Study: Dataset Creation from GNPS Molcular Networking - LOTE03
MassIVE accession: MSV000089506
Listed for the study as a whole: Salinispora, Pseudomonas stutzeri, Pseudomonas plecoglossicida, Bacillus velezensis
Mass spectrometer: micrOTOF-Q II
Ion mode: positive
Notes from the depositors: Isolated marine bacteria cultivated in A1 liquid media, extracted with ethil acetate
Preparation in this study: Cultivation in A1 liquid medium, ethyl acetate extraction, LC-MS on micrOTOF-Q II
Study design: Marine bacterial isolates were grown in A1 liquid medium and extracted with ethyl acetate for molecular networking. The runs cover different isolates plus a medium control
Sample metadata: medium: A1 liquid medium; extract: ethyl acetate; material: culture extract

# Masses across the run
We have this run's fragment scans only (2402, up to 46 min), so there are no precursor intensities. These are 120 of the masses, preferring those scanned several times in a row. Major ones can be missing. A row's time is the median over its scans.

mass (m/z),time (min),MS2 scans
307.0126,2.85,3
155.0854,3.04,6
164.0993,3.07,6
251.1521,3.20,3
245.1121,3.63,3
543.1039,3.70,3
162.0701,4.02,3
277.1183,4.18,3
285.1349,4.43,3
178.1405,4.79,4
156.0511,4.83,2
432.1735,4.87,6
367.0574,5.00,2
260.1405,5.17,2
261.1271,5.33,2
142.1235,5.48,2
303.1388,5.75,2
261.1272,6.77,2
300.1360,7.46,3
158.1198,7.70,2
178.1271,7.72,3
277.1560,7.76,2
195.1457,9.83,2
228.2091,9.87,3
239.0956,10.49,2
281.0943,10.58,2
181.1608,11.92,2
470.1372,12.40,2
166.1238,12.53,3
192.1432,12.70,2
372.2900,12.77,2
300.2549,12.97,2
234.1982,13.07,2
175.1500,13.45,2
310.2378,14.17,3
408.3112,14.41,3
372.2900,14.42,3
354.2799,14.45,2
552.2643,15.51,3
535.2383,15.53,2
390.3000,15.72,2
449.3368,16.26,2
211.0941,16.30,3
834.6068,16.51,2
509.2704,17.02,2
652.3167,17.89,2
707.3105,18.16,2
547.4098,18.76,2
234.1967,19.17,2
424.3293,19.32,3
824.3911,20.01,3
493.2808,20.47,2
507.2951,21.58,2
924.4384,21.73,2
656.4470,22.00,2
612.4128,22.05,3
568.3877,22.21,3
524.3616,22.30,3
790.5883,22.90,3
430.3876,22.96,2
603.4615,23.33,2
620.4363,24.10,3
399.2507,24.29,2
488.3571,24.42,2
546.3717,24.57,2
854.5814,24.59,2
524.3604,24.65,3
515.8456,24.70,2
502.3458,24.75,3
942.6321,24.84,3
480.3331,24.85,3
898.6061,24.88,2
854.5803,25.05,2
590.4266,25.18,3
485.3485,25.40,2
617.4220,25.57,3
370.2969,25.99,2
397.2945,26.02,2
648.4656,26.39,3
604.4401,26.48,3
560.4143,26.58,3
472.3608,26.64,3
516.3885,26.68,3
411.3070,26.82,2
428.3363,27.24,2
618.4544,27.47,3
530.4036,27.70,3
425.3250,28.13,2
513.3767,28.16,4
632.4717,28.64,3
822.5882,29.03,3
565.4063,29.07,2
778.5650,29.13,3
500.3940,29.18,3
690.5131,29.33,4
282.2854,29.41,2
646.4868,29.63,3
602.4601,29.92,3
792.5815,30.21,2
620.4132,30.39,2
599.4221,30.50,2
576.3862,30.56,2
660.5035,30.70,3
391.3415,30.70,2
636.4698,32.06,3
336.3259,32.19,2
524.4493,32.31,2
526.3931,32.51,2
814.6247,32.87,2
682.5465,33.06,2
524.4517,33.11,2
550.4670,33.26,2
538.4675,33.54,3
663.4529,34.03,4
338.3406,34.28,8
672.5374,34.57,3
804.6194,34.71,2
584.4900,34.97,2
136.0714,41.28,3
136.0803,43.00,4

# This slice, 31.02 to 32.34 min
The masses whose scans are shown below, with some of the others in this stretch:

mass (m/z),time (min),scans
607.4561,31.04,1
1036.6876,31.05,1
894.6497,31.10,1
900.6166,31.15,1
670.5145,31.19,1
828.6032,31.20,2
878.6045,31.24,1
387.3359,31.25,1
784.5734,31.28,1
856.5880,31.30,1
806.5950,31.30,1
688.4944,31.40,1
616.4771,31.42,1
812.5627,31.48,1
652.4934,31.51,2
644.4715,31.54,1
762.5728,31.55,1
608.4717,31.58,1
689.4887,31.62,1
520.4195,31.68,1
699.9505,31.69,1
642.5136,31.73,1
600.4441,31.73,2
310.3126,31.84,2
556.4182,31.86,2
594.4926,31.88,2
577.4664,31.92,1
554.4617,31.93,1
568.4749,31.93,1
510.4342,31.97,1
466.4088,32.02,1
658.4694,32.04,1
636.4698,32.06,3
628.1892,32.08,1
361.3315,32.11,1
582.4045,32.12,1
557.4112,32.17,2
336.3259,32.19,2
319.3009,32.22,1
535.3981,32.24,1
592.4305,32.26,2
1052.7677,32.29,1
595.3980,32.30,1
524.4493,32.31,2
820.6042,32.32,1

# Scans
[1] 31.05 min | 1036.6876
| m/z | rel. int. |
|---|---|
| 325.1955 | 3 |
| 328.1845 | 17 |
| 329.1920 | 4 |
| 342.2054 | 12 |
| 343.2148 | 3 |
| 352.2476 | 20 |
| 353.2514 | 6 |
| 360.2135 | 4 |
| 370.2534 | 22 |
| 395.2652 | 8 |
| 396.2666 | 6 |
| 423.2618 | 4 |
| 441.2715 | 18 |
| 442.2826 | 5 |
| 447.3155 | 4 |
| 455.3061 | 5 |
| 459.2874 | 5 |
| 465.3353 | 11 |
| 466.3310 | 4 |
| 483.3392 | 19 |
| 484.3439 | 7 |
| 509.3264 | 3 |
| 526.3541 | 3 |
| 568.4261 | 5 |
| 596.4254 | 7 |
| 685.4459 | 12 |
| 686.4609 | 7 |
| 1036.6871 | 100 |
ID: [M+H]+ of C53H93N7O13; a weak lead is Pumilacidin B, CC(C)CCCCCCCCCC1CC(=O)NC(CCC(=O)O)C(=O)NC(CC(C)C)C(=O)NC(CC(C)C)C(=O)NC(CC(C)C)C(=O)NC(CC(=O)O)C(=O)NC(CC(C)C)C(=O)NC(C(C)C)C(=O)O1 or something close to it. Estimated probability 0.51.

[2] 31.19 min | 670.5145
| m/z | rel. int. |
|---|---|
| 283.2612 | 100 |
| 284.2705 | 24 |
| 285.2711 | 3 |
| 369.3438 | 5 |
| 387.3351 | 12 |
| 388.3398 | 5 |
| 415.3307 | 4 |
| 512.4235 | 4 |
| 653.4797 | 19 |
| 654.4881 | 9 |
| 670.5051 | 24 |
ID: [M+NH4]+ of C34H68O11; a weak lead is CCCCCCCCCCCCCCCC(=O)OCCOCCOCCOCCOCCOCCOCCOCCOCCO or something close to it. Estimated probability 0.66. Likely class: Fatty Acyls.
Assigned peaks: m/z 670.5051 C34H72NO11+ precursor; m/z 653.4797 C34H69O11+ (loss of NH3); m/z 283.2612 C18H35O2+

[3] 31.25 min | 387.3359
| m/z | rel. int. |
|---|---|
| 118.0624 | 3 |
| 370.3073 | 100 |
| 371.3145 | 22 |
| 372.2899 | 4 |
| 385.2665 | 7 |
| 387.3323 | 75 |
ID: Neutral losses: NH3 to 370.3073. Ranked ion formulas (unconfirmed): C25H43N2O+ 0.74. The first would be C25H42N2O as [M+H]+. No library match.

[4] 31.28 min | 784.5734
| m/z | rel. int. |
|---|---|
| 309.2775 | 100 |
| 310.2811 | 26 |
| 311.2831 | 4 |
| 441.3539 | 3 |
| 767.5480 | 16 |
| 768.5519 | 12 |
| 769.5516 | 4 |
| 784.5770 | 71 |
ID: Ion C40H82NO13+, likely [M+NH4]+ of C40H78O13; structure open. Estimated probability 0.81.
Assigned peaks: m/z 784.5770 C40H82NO13+ precursor; m/z 768.5519 C39H78NO13+ (loss of CH4); m/z 767.5480 C40H79O13+ (loss of NH3); m/z 309.2775 C20H37O2+
Structure candidates for C40H78O13 [M+NH4]+, most likely first: CCCCCCCCC=CCCCCCCCC(=O)OCCOCCOCCOCCOCCOCCOCCOCCOCCOCCOCCO (in silico): 20%; something else: 80%

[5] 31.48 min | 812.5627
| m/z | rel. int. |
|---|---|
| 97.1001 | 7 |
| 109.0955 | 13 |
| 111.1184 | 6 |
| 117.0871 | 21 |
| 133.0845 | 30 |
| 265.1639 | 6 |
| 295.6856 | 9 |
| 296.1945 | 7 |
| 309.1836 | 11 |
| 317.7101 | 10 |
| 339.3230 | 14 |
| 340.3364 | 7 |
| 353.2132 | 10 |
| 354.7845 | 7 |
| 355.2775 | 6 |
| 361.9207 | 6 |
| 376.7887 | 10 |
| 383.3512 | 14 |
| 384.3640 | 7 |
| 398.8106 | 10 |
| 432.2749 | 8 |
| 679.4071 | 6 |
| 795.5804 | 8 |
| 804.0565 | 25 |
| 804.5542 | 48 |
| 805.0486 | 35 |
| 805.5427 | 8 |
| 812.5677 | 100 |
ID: Low-mass fragments fit 111.1184 C8H15+, 97.1001 C7H13+. No formula scored well. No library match.

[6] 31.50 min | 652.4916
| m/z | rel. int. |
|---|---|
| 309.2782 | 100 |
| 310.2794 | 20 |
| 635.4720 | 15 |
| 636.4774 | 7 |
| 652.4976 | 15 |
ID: Ranked ion formulas (unconfirmed): C34H71NO8P+ 0.18. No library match.

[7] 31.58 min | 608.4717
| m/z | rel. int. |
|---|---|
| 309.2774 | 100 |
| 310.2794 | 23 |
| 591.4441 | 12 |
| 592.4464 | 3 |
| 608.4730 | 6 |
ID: Ion C32H66NO9+, likely [M+NH4]+ of C32H62O9; structure open. This scan alone may not settle the call. Estimated probability 0.80.
Assigned peaks: m/z 608.4730 C32H66NO9+ precursor; m/z 591.4441 C32H63O9+ (loss of NH3); m/z 309.2774 C20H37O2+
Structure candidates for C32H62O9 [M+NH4]+, most likely first: CCCCCCCCC=CCCCCCCCC(=O)OCCOCCOCCOCCOCCOCCOCCO (in silico): 12%; something else: 88%

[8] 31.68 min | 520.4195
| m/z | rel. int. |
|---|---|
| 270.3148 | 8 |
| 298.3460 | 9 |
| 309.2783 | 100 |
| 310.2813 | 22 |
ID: Ion C28H58NO7+, likely [M+NH4]+ of C28H54O7; structure open. Much of the strong signal is not assigned to this ion.

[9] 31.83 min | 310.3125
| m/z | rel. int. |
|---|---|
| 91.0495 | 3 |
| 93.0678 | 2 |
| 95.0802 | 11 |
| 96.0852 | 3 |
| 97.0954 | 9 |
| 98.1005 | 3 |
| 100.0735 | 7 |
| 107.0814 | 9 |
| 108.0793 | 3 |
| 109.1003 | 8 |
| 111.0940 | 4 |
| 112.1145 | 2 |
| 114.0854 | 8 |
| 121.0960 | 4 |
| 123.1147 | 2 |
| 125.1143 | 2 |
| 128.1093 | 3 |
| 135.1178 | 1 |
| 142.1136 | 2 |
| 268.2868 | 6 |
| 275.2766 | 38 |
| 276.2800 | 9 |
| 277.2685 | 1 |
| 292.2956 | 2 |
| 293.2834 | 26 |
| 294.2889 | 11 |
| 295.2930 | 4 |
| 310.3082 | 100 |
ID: Tentative composition C20H40NO+. Estimated probability 0.83.
Assigned peaks: m/z 310.3082 C20H40NO+ precursor; m/z 293.2834 C20H37O+ (loss of NH3); m/z 275.2766 C20H35+ (loss of H2O + NH3); m/z 109.1003 C8H13+; m/z 108.0793 C7H10N+

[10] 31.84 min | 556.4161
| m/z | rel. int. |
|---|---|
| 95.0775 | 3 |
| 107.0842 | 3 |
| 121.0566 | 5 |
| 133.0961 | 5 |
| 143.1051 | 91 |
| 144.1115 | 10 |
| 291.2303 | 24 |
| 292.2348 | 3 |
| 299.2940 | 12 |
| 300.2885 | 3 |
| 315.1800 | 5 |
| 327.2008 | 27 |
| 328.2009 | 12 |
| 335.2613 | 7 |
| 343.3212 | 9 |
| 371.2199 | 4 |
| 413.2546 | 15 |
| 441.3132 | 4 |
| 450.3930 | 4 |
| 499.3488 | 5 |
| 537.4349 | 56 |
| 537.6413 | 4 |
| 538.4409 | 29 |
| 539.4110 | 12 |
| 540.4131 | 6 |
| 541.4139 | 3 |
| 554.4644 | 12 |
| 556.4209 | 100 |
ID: Tentative composition C31H58NO7+. This scan alone may not settle the call. Estimated probability 0.75.
Assigned peaks: m/z 556.4209 C31H58NO7+ precursor; m/z 413.2546 C22H37O7+ (loss of C9H21N); m/z 343.3212 C21H43O3+; m/z 335.2613 C21H35O3+; m/z 315.1800 C16H27O6+; m/z 299.2940 C19H39O2+; m/z 291.2303 C19H31O2+; m/z 143.1051 C8H15O2+

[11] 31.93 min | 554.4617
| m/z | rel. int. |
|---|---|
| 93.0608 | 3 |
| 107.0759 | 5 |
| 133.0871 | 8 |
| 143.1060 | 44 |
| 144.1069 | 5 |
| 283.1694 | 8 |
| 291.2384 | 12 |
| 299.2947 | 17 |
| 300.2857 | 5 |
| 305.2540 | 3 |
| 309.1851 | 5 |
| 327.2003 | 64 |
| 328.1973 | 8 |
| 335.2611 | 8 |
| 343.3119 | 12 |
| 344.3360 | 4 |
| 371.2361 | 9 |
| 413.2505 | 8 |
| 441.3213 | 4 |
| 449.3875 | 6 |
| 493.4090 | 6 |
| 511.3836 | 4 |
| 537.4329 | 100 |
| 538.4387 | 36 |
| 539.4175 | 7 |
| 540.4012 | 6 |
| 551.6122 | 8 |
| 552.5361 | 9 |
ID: Tentative composition C29H64NO8+. This scan alone may not settle the call. Estimated probability 0.52.
Assigned peaks: m/z 537.4329 C29H61O8+ (loss of NH3); m/z 493.4090 C27H57O7+ (loss of C2H7NO); m/z 449.3875 C25H53O6+ (loss of C4H11NO2); m/z 328.1973 C13H30NO8+; m/z 327.2003 C14H31O8+; m/z 299.2947 C19H39O2+; m/z 143.1060 C8H15O2+

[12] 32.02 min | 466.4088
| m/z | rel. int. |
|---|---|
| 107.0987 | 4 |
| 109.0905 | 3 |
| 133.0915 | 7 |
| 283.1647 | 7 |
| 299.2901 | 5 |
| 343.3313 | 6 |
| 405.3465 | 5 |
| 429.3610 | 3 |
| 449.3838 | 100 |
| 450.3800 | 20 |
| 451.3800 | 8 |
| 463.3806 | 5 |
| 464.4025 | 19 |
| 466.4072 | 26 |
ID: Tentative composition C25H56NO6+. This scan alone may not settle the call. Estimated probability 0.67.
Assigned peaks: m/z 450.3800 C24H52NO6+ (loss of CH4); m/z 449.3838 C25H53O6+ (loss of NH3)
Structure candidates for C25H52O6 [M+NH4]+, most likely first: CCCCCCCCCCCCCCCOCCOCCOCCOCCOCCO: 36%; something else: 64%

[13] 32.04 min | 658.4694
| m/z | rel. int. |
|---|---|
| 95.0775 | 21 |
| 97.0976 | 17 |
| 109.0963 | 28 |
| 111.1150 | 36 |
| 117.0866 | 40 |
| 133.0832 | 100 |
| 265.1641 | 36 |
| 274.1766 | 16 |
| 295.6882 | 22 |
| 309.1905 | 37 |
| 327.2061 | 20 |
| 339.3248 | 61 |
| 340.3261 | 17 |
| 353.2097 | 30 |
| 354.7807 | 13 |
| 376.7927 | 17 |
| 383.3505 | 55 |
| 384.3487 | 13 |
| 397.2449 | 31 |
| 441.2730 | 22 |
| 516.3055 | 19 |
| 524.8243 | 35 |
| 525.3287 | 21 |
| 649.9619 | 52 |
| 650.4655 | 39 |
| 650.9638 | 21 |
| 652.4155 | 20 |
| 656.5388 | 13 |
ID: Tentative composition C32H68NO12+. Much of the strong signal is not assigned to this ion.

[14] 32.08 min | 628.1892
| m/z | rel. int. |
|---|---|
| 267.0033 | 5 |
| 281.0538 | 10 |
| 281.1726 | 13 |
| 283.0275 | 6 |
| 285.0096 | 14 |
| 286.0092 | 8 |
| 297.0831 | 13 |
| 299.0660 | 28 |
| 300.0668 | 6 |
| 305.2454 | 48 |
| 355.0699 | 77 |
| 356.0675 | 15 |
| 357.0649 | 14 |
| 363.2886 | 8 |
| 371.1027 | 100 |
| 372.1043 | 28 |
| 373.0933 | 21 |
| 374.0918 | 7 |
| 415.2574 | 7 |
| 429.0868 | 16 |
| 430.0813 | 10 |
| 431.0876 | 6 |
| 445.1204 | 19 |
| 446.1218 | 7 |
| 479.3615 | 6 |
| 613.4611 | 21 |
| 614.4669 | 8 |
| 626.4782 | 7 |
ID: Tentative composition C27H34NO16+. Estimated probability 0.87.
Assigned peaks: m/z 445.1204 C15H25O15+ (loss of C12H9NO); m/z 430.0813 C13H20NO15+ (loss of C14H14O); m/z 429.0868 C14H21O15+ (loss of C13H13NO); m/z 373.0933 C19H17O8+; m/z 356.0675 C7H18NO15+; m/z 297.0831 C10H17O10+; m/z 285.0096 C7H9O12+; m/z 283.0275 C8H11O11+; m/z 281.1726 C16H25O4+

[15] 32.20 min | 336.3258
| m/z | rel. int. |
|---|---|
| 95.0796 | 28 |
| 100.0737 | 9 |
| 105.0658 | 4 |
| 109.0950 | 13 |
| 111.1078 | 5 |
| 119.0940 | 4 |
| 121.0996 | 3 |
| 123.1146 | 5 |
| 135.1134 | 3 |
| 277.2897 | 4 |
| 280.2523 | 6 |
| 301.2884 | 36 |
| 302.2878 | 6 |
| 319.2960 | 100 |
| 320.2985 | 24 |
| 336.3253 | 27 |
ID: Tentative composition C22H42NO+. This scan alone may not settle the call.

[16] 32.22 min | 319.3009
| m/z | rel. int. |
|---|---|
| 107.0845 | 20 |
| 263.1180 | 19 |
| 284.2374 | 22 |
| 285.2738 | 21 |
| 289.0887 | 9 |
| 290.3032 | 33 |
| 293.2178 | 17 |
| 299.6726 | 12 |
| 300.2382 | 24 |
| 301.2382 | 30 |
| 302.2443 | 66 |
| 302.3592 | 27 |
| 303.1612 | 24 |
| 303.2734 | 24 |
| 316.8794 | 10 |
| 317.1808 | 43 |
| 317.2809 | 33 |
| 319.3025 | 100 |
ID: Tentative composition C22H39O+. This ion alone may not settle the call. Much of the strong signal is not assigned to this ion.

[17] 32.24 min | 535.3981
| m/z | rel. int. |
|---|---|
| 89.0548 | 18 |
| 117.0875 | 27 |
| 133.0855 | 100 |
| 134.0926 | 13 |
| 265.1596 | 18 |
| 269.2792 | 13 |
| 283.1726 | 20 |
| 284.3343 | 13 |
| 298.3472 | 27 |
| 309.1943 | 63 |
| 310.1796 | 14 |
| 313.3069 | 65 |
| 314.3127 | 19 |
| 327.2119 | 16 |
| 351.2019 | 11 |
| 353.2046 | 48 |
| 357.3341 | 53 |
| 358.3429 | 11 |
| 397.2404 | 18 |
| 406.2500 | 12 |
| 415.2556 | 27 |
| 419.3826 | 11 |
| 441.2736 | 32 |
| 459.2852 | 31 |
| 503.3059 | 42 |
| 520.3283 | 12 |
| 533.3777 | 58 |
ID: Tentative composition C32H55O6+. Much of the strong signal is not assigned to this ion.

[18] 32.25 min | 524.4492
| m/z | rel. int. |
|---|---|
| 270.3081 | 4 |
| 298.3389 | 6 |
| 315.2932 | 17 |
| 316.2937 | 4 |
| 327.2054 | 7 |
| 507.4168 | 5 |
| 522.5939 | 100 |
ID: Tentative composition C28H62NO7+. Much of the strong signal is not assigned to this ion.

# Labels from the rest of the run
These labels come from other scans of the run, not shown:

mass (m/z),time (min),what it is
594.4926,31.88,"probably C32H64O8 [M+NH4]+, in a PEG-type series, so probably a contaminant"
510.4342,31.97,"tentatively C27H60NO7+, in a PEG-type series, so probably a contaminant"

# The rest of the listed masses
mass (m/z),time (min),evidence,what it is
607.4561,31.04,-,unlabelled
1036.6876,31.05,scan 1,"tentatively Pumilacidin B or an isomer, C53H93N7O13 [M+H]+"
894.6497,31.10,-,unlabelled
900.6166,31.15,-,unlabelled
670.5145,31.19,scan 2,"tentatively CCCCCCCCCCCCCCCC(=O)OCCOCCOCCOCCOCCOCCOCCOCCOCCO or an isomer, C34H68O11 [M+NH4]+, usually a lab contaminant"
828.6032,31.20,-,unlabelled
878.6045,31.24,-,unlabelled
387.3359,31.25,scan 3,unlabelled
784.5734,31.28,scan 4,probably C40H78O13 [M+NH4]+
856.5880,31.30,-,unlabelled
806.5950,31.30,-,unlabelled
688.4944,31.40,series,"probably a PEG-type polymer or detergent, in a series with steps of C2H4O"
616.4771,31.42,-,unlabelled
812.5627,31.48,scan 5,unlabelled
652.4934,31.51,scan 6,unlabelled
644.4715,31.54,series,"probably a PEG-type polymer or detergent, in a series with steps of C2H4O"
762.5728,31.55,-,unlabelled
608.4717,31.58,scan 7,probably C32H62O9 [M+NH4]+
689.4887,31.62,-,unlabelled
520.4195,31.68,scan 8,probably C28H54O7 [M+NH4]+ (the spectrum may be mixed)
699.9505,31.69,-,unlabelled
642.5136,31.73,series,"probably a PEG-type polymer or detergent, in a series with steps of C2H4O"
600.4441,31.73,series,"probably a PEG-type polymer or detergent, in a series with steps of C2H4O"
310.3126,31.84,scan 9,tentatively C20H40NO+
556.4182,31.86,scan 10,"tentatively C31H58NO7+, in a PEG-type series, so probably a contaminant"
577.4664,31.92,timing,"probably [M+H]+ of the molecule that gives 594.4926 (C32H64O8), in a PEG-type series, so probably a contaminant"
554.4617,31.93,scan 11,"tentatively C29H64NO8+, in a PEG-type series, so probably a contaminant"
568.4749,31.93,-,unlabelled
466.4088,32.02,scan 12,"tentatively C25H56NO6+, in a PEG-type series, so probably a contaminant"
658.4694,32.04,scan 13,tentatively C32H68NO12+ (the spectrum may be mixed)
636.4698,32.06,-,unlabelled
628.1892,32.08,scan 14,tentatively C27H34NO16+
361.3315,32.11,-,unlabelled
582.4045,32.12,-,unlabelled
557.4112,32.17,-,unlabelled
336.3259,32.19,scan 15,tentatively C22H42NO+
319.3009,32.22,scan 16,tentatively C22H39O+ (the spectrum may be mixed)
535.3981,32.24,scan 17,tentatively C32H55O6+ (the spectrum may be mixed)
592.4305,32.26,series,"probably a PEG-type polymer or detergent, in a series with steps of C2H4O"
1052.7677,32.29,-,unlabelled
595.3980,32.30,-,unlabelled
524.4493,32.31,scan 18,tentatively C28H62NO7+ (the spectrum may be mixed)
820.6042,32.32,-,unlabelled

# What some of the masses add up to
- At 31.88 min, 2 masses probably come from one molecule, C32H64O8, in a PEG-type series, so probably a contaminant: 594.4926 [M+NH4]+ and 577.4664 [M+H]+.